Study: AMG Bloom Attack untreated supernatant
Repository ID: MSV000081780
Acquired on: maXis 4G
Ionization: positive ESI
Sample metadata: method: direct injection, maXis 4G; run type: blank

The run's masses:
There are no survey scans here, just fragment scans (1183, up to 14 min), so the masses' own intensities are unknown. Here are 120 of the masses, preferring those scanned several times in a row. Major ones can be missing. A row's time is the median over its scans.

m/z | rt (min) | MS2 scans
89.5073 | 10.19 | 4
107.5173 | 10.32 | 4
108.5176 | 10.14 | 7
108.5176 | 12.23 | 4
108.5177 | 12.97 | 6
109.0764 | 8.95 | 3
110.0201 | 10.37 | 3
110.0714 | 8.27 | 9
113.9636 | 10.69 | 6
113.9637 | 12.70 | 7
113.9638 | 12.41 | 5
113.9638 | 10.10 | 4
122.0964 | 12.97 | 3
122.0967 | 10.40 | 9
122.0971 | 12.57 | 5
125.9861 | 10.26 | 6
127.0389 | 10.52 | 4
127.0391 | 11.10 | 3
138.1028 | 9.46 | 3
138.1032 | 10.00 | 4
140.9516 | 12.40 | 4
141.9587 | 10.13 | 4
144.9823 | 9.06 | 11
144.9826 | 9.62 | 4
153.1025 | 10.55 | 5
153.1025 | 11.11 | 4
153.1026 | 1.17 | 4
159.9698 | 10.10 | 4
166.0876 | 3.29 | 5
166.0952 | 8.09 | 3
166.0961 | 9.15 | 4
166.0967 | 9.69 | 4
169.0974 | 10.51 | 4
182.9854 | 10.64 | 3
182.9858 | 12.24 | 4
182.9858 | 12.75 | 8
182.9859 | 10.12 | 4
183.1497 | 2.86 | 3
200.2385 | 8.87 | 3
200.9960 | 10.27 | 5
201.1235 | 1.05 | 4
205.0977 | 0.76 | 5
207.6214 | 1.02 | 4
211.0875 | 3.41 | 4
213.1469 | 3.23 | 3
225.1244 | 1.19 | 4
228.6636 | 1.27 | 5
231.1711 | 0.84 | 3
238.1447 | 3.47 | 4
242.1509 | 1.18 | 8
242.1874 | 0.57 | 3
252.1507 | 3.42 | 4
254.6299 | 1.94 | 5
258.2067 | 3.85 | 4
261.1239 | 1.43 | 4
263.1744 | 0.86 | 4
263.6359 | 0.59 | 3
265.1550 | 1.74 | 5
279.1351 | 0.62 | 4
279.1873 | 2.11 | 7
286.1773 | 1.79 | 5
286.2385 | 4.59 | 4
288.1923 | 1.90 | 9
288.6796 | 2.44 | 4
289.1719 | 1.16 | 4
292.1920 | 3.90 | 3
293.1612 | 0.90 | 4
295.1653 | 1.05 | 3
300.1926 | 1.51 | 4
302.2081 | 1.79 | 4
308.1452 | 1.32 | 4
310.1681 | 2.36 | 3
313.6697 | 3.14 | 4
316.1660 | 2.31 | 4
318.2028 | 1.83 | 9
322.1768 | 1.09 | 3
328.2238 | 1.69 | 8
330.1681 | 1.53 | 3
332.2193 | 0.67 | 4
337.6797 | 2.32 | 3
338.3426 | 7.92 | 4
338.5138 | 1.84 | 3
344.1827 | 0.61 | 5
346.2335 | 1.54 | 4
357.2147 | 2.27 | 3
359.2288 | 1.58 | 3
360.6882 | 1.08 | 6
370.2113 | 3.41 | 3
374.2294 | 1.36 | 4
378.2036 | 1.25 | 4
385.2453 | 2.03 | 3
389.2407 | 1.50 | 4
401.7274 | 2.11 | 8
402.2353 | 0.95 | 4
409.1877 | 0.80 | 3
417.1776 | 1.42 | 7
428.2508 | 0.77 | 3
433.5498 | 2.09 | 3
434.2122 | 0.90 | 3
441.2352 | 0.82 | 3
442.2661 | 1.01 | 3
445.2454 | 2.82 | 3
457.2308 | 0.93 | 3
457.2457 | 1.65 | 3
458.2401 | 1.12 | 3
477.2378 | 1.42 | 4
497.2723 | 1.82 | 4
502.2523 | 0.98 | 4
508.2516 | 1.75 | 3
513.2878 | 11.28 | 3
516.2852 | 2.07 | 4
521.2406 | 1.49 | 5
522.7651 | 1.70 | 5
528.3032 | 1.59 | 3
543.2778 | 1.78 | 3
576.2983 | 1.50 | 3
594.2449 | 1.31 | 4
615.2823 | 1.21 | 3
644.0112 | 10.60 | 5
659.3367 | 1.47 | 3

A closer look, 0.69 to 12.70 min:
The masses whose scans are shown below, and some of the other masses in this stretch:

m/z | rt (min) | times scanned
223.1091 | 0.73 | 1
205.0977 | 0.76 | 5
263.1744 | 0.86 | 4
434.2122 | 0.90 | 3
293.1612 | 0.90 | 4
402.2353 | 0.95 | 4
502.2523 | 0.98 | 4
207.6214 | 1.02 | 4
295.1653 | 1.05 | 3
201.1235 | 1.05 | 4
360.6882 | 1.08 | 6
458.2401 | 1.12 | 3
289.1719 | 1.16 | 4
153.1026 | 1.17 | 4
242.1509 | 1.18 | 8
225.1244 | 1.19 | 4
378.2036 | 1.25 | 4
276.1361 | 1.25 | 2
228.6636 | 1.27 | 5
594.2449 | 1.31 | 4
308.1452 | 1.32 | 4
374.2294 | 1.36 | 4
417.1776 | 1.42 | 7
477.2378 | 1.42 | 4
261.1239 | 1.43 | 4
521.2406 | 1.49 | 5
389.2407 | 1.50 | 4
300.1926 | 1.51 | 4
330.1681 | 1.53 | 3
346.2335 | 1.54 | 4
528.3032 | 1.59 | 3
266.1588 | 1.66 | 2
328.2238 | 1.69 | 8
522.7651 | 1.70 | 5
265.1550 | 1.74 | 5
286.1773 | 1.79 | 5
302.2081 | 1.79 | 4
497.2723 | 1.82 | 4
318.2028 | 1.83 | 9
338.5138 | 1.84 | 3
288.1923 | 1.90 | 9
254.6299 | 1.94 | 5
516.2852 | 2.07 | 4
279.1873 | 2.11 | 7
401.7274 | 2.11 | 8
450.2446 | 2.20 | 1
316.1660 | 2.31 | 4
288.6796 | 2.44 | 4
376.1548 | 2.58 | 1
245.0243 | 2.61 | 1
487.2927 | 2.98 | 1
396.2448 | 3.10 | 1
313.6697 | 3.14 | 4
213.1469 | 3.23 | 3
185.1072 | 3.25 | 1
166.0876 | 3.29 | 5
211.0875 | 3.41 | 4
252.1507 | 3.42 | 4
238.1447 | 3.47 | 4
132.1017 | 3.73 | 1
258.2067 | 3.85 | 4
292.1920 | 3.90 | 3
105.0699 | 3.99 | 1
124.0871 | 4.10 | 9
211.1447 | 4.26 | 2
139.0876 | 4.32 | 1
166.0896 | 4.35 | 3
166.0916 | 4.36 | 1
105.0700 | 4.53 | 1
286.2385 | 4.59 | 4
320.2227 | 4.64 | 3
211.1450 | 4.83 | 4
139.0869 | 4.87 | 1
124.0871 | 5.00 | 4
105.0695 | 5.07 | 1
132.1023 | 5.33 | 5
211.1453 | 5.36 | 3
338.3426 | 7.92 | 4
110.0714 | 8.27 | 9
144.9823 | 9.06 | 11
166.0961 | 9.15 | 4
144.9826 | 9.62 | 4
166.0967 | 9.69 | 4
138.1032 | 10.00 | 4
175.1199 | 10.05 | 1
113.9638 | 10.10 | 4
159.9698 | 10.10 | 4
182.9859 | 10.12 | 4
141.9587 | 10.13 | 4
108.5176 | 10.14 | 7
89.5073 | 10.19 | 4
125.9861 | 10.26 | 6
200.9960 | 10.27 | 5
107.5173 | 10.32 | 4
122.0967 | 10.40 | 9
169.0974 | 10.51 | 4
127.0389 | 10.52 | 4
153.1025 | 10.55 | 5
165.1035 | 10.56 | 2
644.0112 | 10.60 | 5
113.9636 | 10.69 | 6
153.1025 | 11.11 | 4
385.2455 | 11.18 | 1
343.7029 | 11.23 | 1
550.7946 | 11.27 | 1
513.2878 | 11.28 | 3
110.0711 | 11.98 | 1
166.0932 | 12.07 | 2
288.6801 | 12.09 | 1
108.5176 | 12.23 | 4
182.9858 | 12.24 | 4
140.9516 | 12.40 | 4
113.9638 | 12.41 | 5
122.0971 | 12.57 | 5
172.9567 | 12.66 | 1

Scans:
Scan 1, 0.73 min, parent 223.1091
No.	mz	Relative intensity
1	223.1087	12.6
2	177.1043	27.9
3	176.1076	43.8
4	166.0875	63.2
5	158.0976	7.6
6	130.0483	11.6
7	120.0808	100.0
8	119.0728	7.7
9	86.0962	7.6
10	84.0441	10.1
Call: Tentatively Glycyl-phenylalanine, NCC(=O)NC(Cc1ccccc1)C(=O)O or a related isomer (C11H14N2O3, [M+H]+).

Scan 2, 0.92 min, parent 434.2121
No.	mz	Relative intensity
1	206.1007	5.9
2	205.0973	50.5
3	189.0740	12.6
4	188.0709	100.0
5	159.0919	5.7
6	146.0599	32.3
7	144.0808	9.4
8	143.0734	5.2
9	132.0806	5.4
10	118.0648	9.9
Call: Ion C22H32N3O4S+, likely [M+H]+ of C22H31N3O4S; structure open.
Peak formulas, by exact mass:
205.0973 C11H13N2O2+
188.0709 C11H10NO2+
159.0919 C10H11N2+
146.0599 C9H8NO+
144.0808 C10H10N+
132.0806 C9H10N+
118.0648 C8H8N+

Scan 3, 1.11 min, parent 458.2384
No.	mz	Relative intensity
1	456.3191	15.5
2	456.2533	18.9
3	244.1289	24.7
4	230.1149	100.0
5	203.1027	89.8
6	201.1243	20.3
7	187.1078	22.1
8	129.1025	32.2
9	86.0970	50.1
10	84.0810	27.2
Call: Low-mass fragments fit 86.0970 C5H12N+, 84.0810 C5H10N+. Commonly read as 86.0970 (leucine or isoleucine immonium), 84.0810 (lysine or pipecolate immonium), though other structures fit.

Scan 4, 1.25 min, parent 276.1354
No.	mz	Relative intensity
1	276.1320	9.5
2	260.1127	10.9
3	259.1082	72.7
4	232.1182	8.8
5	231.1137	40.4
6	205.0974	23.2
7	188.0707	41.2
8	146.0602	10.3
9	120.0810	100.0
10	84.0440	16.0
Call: Tentatively Alanyl-tryptophan, CC(N)C(=O)NC(Cc1c[nH]c2ccccc12)C(=O)O or a related isomer (C14H17N3O3, [M+H]+).
Peak formulas, by exact mass:
276.1320 C14H18N3O3+ precursor
259.1082 C14H15N2O3+ (loss of NH3)
231.1137 C13H15N2O2+ (loss of CH3NO)
205.0974 C11H13N2O2+ (loss of C3H5NO)
188.0707 C11H10NO2+ (loss of C3H8N2O)
146.0602 C9H8NO+
120.0810 C8H10N+
84.0440 C4H6NO+

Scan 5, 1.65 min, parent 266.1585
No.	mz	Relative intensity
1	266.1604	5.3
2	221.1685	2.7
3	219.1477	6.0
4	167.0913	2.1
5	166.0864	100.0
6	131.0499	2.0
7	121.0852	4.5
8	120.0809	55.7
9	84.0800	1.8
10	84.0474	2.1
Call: Likely Phenylalanylvaline, CC(C)C(NC(=O)C(N)Cc1ccccc1)C(=O)O or a close isomer (C14H20N2O3, [M+H]+). What was isolated is the M+1 isotope of that ion.

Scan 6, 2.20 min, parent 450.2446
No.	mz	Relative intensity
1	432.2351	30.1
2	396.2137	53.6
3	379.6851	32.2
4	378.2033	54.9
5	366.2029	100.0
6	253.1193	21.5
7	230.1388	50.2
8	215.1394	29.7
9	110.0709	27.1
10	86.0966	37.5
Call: Ion formula probably C19H36N3O9+.
Peak formulas, by exact mass:
432.2351 C19H34N3O8+ (loss of H2O)
396.2137 C19H30N3O6+ (loss of 3 H2O)
378.2033 C19H28N3O5+
366.2029 C18H28N3O5+
230.1388 C11H20NO4+
215.1394 C10H19N2O3+
110.0709 C5H8N3+
86.0966 C5H12N+
Possible structures for C19H35N3O9 [M+H]+ (probability):
CC(C)CC(NCC(=O)C(O)C(O)C(O)CO)C(=O)NCC(=O)NC(C(=O)O)C(C)C (in silico): 0.06
CCC(C)C(NCC(=O)C(O)C(O)C(O)CO)C(=O)NCC(=O)NC(C(=O)O)C(C)C (in silico): 0.04
none of these: 0.90

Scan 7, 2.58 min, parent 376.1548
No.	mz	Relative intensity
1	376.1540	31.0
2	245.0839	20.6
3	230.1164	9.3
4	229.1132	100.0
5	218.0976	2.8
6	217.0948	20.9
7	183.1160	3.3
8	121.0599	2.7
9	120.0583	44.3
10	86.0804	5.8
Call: Candidate ion formulas, none certain: C15H26N3O6S+ 0.09.

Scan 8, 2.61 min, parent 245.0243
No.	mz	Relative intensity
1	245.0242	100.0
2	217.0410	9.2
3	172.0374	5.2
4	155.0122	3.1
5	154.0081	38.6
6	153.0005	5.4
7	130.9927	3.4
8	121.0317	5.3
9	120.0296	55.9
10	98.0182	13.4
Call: Candidate ion formulas, none certain: C8H9N2O5S+ 0.29.

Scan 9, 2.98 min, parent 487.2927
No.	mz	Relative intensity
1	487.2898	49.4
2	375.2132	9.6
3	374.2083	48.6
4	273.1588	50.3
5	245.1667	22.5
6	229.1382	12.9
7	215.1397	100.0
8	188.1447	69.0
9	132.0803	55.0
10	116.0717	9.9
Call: Ion C26H39N4O5+, likely [M+H]+ of C26H38N4O5; structure open.
Peak formulas, by exact mass:
487.2898 C26H39N4O5+ precursor
374.2083 C20H28N3O4+
273.1588 C16H21N2O2+
215.1397 C10H19N2O3+
188.1447 C13H18N+
132.0803 C9H10N+
116.0717 C5H10NO2+

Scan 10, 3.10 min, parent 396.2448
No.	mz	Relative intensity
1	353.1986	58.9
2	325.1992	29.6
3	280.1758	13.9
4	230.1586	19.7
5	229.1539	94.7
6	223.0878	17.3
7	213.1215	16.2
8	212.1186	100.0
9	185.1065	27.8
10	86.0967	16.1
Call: Low-mass fragments fit 86.0967 C5H12N+. Commonly read as 86.0967 (leucine or isoleucine immonium), though other structures fit.

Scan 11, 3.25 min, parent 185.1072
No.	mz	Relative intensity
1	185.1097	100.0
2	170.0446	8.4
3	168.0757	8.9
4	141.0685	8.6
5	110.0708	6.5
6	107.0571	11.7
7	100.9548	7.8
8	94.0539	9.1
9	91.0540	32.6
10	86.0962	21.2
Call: Low-mass fragments fit 91.0540 C7H7+. Commonly read as 91.0540 (benzyl or tropylium), though other structures fit.

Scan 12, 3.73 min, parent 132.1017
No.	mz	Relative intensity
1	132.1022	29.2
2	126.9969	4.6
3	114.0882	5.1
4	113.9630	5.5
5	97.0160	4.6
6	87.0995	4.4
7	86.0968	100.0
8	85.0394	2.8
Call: Ion C6H14NO2+, likely [M+H]+ of C6H13NO2; structure open.
Peak formulas, by exact mass:
132.1022 C6H14NO2+ precursor
86.0968 C5H12N+ (loss of CH2O2)
Possible structures for C6H13NO2 [M+H]+ (probability):
Leucine, CC(C)CC(N)C(=O)O: 0.07
Isoleucine, CCC(C)C(N)C(=O)O: 0.05
none of these: 0.88

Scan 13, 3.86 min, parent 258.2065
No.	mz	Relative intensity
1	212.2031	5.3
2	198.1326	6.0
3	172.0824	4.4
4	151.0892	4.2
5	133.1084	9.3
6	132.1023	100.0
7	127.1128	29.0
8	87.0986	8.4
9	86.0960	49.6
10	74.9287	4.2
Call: Ion C14H28NO3+, likely [M+H]+ of C14H27NO3; structure open. This scan alone may not settle the call.
Peak formulas, by exact mass:
132.1023 C6H14NO2+
127.1128 C8H15O+
86.0960 C5H12N+
Possible structures for C14H27NO3 [M+H]+ (probability):
3-methyl-2-(octanoylamino)pentanoic acid, CCCCCCCC(=O)NC(C(=O)O)C(C)CC (in silico): 0.08
Leu-C8:0, CCCCCCCC(=O)NC(CC(C)C)C(=O)O: 0.04
none of these: 0.88

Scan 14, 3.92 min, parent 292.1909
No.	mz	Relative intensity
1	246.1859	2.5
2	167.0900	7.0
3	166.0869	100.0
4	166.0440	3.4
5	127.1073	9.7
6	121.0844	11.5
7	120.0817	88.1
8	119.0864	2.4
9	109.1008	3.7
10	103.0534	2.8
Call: [M+H]+ of C17H25NO3; best candidate, uncertain: Phe-C8:0, CCCCCCCC(=O)NC(Cc1ccccc1)C(=O)O.
Peak formulas, by exact mass:
166.0869 C9H12NO2+
120.0817 C8H10N+
Possible structures for C17H25NO3 [M+H]+ (probability):
Phe-C8:0, CCCCCCCC(=O)NC(Cc1ccccc1)C(=O)O: 0.69
none of these: 0.31

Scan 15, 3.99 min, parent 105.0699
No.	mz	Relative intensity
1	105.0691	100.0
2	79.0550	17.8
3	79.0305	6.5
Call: Ion C8H9+, likely [M+H-H2O]+ of C8H10O; structure open. This scan alone may not settle the call.
Peak formulas, by exact mass:
105.0691 C8H9+ precursor
79.0550 C6H7+ (loss of C2H2)
Possible structures (probability):
1-Phenylethanol, CC(O)c1ccccc1 as [M+H-H2O]+: 0.31
4-Methylbenzyl alcohol, Cc1ccc(CO)cc1 as [M+H-H2O]+: 0.05
1-ethenylcyclohexa-2,4-dien-1-ol, C=CC1(O)C=CC=CC1 as [M+H-H2O]+: 0.04
Styrene, C=Cc1ccccc1 as [M+H]+: 0.03
4-methyl-6-methylidenecyclohexa-2,4-dien-1-ol, C=C1C=C(C)C=CC1O as [M+H-H2O]+: 0.03
none of these: 0.54

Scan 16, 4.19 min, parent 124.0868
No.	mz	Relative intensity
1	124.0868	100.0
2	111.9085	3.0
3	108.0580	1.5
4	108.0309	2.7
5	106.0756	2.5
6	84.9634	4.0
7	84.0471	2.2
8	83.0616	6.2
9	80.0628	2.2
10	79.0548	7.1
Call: Composition C6H10N3+; not identified further.

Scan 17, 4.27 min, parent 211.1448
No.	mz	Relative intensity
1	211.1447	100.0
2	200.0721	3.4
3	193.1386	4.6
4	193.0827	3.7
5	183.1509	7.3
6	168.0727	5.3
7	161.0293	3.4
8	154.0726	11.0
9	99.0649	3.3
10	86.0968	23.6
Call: Ion C11H19N2O2+, likely [M+H]+ of C11H18N2O2; structure open.

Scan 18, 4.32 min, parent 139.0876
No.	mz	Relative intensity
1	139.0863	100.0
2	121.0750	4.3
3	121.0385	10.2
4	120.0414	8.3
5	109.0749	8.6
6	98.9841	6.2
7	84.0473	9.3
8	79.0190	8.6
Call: Ion formula probably C7H11N2O+. This scan alone may not settle the call.

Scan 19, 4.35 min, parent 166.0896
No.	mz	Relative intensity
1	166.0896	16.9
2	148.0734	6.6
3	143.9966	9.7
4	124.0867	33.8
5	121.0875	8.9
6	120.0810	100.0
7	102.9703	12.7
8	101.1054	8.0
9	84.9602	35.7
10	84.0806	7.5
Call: Not annotated.

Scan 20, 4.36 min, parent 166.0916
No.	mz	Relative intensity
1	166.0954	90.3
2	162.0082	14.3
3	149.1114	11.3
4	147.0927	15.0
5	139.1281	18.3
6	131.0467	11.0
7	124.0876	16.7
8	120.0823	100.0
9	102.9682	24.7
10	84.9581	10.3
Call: No confident match or formula.

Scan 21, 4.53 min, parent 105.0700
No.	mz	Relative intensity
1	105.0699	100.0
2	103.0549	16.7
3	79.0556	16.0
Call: Composition C8H9+; not identified further.

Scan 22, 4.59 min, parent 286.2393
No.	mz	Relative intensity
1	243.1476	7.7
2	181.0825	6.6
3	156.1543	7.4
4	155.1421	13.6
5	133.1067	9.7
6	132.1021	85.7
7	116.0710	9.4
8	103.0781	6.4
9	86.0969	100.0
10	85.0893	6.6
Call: Tentatively Leu-C10:0, CCCCCCCCCC(=O)NC(CC(C)C)C(=O)O or a related isomer (C16H31NO3, [M+H]+).
Peak formulas, by exact mass:
155.1421 C10H19O+
132.1021 C6H14NO2+
116.0710 C5H10NO2+
86.0969 C5H12N+
Possible structures for C16H31NO3 [M+H]+ (probability):
Leu-C10:0, CCCCCCCCCC(=O)NC(CC(C)C)C(=O)O: 0.46
none of these: 0.54

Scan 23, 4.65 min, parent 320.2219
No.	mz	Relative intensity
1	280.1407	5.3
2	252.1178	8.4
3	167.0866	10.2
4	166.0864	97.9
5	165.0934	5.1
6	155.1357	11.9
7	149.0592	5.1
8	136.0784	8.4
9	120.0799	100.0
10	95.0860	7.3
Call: Tentatively Phe-C10:0, CCCCCCCCCC(=O)NC(Cc1ccccc1)C(=O)O or a related isomer (C19H29NO3, [M+H]+). This scan alone may not settle the call.
Peak formulas, by exact mass:
167.0866 C13H11+
166.0864 C9H12NO2+
149.0592 C9H9O2+
120.0799 C8H10N+
95.0860 C7H11+
Possible structures for C19H29NO3 [M+H]+ (probability):
Phe-C10:0, CCCCCCCCCC(=O)NC(Cc1ccccc1)C(=O)O: 0.29
none of these: 0.71

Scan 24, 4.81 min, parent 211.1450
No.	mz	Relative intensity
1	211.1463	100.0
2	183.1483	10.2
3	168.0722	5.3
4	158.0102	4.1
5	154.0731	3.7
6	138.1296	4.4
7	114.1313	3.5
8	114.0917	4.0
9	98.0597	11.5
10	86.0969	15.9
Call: Candidate ion formulas, none certain: C11H19N2O2+ 0.27. Low-mass fragments fit 114.0917 C6H12NO+, 86.0969 C5H12N+. Commonly read as 86.0969 (leucine or isoleucine immonium), though other structures fit.

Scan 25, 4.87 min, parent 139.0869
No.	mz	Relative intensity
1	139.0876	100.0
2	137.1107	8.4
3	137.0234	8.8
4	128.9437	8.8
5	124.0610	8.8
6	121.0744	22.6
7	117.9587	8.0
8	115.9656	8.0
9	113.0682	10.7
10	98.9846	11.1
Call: Ion C7H11N2O+, likely [M+H]+ of C7H10N2O; structure open.

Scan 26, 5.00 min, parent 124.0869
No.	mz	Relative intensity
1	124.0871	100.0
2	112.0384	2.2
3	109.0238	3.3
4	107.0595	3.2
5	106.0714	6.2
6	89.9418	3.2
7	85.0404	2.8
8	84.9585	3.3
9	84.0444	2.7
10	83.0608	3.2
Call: Ion formula probably C6H10N3+.

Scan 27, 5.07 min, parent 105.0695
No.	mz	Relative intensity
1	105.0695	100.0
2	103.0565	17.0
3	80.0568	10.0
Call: Composition C8H9+; not identified further. This scan alone may not settle the call.

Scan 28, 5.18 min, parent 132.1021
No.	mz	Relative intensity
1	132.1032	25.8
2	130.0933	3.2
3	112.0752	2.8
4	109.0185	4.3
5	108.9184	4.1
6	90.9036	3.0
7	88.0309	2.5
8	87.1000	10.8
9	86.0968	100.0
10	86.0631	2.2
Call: Tentatively Leucine, CC(C)CC(N)C(=O)O or a related isomer (C6H13NO2, [M+H]+). Likely class: Carboxylic acids and derivatives. This scan alone may not settle the call.
Peak formulas, by exact mass:
132.1032 C6H14NO2+ precursor
86.0968 C5H12N+ (loss of CH2O2)

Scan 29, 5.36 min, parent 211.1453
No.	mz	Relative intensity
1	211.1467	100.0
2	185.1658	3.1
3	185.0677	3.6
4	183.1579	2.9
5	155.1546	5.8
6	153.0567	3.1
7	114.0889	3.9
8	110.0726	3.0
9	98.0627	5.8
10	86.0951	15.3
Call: Low-mass fragments fit 155.1546 C9H19N2+.

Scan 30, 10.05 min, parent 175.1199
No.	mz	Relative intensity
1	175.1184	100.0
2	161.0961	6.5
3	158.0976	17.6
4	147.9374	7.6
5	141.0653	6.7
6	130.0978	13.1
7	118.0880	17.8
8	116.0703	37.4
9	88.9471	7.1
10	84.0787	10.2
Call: Tentatively Arginine, NC(N)=NCCCC(N)C(=O)O or a related isomer (C6H14N4O2, [M+H]+).

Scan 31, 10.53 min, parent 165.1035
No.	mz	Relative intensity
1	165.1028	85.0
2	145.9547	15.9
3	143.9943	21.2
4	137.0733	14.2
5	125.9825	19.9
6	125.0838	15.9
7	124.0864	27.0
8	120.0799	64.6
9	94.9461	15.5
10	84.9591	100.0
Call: Ion formula probably C9H13N2O+. The call may need more than this one scan. Much of the strong signal is not assigned to this ion.

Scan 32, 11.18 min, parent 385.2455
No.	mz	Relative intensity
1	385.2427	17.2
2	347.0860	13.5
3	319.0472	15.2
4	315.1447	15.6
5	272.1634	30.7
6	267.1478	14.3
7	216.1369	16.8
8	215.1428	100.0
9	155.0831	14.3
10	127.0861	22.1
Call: Ion formula probably C18H33N4O5+. This scan alone may not settle the call.
Peak formulas, by exact mass:
385.2427 C18H33N4O5+ precursor
267.1478 C17H19N2O+
215.1428 C15H19O+
127.0861 C6H11N2O+

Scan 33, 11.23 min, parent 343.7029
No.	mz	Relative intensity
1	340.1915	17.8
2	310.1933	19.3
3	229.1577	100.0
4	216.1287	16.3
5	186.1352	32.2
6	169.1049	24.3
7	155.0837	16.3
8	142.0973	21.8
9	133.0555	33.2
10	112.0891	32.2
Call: Low-mass fragments fit 142.0973 C6H12N3O+.

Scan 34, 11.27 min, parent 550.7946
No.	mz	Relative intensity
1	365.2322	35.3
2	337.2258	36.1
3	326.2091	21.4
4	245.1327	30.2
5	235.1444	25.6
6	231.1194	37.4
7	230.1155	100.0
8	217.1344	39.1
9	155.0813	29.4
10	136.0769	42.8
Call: Not annotated.

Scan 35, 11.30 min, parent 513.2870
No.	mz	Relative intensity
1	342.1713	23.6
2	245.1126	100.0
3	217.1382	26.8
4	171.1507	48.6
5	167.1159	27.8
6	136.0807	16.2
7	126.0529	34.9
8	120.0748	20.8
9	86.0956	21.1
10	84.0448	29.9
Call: Low-mass fragments fit 86.0956 C5H12N+, 84.0448 C4H6NO+. Commonly read as 86.0956 (leucine or isoleucine immonium), 84.0448 (glutamate or glutamine fragment), though other structures fit.

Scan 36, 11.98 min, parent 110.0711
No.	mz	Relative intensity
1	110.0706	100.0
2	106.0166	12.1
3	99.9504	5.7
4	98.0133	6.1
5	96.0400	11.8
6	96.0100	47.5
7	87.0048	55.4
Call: Ion formula probably C5H8N3+. This scan alone may not settle the call. Much of the strong signal is not assigned to this ion.

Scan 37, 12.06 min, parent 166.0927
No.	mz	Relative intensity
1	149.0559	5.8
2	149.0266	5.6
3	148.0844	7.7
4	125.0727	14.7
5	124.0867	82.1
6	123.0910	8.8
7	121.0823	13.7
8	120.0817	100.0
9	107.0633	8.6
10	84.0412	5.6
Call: No confident match or formula.

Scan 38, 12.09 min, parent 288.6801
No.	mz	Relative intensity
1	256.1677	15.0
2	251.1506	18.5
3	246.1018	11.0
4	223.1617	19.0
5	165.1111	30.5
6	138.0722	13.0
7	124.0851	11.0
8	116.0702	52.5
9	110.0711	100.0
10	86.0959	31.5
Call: Low-mass fragments fit 86.0959 C5H12N+. Commonly read as 86.0959 (leucine or isoleucine immonium), though other structures fit.

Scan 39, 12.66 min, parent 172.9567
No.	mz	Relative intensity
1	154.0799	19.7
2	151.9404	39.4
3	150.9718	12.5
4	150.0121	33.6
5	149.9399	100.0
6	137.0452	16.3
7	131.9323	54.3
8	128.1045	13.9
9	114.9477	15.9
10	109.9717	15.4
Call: Reads as inorganic or metal-containing ion. This scan alone may not settle the call.

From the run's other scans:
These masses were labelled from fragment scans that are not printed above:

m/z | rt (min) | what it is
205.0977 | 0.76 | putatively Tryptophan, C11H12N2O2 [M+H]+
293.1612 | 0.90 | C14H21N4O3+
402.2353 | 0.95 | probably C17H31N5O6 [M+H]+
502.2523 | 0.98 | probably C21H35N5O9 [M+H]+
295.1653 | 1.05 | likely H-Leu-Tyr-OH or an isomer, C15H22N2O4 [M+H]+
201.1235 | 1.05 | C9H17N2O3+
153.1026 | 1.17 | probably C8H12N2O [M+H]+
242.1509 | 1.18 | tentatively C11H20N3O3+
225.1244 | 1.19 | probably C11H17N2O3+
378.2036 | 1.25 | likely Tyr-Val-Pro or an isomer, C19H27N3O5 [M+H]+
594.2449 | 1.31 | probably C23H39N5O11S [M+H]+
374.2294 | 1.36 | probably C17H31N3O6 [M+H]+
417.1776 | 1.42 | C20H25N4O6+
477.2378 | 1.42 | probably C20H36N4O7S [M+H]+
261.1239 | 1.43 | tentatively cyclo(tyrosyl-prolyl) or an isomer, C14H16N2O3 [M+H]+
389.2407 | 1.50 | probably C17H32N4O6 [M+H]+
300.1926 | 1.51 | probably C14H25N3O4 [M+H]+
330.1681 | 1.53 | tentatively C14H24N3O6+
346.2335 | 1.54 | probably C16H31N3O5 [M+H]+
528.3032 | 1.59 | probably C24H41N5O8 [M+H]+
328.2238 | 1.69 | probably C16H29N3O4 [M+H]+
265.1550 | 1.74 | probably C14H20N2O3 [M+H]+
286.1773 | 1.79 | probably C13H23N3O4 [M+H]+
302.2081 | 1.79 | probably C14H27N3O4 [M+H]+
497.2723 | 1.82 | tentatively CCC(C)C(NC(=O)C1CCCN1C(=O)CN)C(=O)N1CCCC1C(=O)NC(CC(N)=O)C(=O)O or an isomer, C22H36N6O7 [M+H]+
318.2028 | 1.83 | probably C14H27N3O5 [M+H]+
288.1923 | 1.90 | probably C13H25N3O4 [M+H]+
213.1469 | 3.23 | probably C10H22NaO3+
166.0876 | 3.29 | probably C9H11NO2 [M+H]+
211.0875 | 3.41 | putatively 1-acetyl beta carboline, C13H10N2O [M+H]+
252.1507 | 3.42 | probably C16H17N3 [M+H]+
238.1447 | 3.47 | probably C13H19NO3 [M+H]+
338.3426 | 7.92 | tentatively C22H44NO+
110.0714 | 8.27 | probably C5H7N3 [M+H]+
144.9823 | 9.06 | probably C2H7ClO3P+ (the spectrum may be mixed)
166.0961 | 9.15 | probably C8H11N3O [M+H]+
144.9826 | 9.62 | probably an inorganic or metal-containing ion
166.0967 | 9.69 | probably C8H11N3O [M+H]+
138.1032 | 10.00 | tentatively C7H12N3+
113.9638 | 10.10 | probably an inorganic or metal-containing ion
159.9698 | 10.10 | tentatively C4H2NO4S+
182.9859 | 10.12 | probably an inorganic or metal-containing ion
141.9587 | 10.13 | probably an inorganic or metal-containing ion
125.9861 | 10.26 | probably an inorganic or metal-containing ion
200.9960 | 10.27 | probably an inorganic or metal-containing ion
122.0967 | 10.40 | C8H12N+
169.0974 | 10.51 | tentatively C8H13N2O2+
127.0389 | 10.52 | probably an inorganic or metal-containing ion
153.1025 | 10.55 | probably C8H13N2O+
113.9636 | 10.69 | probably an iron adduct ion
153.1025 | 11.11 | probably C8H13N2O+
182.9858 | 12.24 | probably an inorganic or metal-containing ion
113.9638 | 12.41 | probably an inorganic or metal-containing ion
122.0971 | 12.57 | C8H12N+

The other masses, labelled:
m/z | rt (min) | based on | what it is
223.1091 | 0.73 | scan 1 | tentatively Glycyl-phenylalanine or an isomer, C11H14N2O3 [M+H]+
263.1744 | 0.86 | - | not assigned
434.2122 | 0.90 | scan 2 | probably C22H31N3O4S [M+H]+
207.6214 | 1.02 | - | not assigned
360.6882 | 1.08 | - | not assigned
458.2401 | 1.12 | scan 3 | not assigned
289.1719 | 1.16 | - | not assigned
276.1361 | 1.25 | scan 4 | tentatively Alanyl-tryptophan or an isomer, C14H17N3O3 [M+H]+
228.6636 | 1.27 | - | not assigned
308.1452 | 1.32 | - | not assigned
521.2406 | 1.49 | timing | probably [2M+H]+ of the molecule that gives 261.1239 (tentatively cyclo(tyrosyl-prolyl) or an isomer)
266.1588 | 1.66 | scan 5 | perhaps an isotope peak of C14H21N2O3+
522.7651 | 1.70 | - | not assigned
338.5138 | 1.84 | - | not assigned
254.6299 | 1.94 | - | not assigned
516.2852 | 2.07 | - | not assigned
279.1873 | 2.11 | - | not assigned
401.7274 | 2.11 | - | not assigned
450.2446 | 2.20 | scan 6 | tentatively C19H36N3O9+
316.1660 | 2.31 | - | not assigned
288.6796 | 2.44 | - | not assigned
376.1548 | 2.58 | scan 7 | not assigned
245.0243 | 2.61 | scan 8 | not assigned
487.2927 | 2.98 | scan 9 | probably C26H38N4O5 [M+H]+
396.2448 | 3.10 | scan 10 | not assigned
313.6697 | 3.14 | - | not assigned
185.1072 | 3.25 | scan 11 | not assigned
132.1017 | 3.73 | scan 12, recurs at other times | probably C6H13NO2 [M+H]+ (perhaps background, or a peak's tail)
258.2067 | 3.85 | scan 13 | probably C14H27NO3 [M+H]+
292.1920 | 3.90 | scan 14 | tentatively Phe-C8:0, C17H25NO3 [M+H]+
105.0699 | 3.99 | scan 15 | probably C8H10O [M+H-H2O]+
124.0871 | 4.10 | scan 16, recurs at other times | probably C6H10N3+ (perhaps background, or a peak's tail)
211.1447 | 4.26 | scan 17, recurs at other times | probably C11H18N2O2 [M+H]+ (perhaps background, or a peak's tail)
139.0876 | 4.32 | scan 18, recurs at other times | tentatively C7H11N2O+ (perhaps background, or a peak's tail)
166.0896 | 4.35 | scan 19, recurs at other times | not assigned (perhaps background, or a peak's tail)
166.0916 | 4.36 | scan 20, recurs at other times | not assigned (perhaps background, or a peak's tail)
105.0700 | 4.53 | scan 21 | probably C8H9+
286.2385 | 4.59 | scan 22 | tentatively Leu-C10:0 or an isomer, C16H31NO3 [M+H]+
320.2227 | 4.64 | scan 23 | tentatively Phe-C10:0 or an isomer, C19H29NO3 [M+H]+
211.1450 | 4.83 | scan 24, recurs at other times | not assigned (perhaps background, or a peak's tail)
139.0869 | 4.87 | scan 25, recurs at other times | probably C7H10N2O [M+H]+ (perhaps background, or a peak's tail)
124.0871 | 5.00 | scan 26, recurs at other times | tentatively C6H10N3+ (perhaps background, or a peak's tail)
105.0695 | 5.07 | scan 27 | probably C8H9+
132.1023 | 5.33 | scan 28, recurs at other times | tentatively Leucine or an isomer, C6H13NO2 [M+H]+ (perhaps background, or a peak's tail)
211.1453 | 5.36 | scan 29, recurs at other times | not assigned (perhaps background, or a peak's tail)
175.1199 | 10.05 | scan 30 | tentatively Arginine or an isomer, C6H14N4O2 [M+H]+
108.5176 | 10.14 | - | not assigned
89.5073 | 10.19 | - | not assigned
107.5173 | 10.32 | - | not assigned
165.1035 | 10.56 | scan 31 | tentatively C9H13N2O+ (the spectrum may be mixed)
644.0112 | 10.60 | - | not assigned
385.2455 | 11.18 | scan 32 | tentatively C18H33N4O5+
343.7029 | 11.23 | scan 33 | not assigned
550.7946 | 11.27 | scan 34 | not assigned
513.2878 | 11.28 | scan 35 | not assigned
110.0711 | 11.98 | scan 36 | tentatively C5H8N3+ (the spectrum may be mixed)
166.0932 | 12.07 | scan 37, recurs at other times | not assigned (perhaps background, or a peak's tail)
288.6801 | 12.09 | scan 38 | not assigned
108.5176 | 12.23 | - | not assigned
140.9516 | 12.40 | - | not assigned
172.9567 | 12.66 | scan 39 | probably an inorganic or metal-containing ion

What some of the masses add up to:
- At 1.43 min, 2 masses probably come from one molecule, tentatively cyclo(tyrosyl-prolyl) or an isomer (C14H16N2O3): 261.1239 [M+H]+ and 521.2406 [2M+H]+.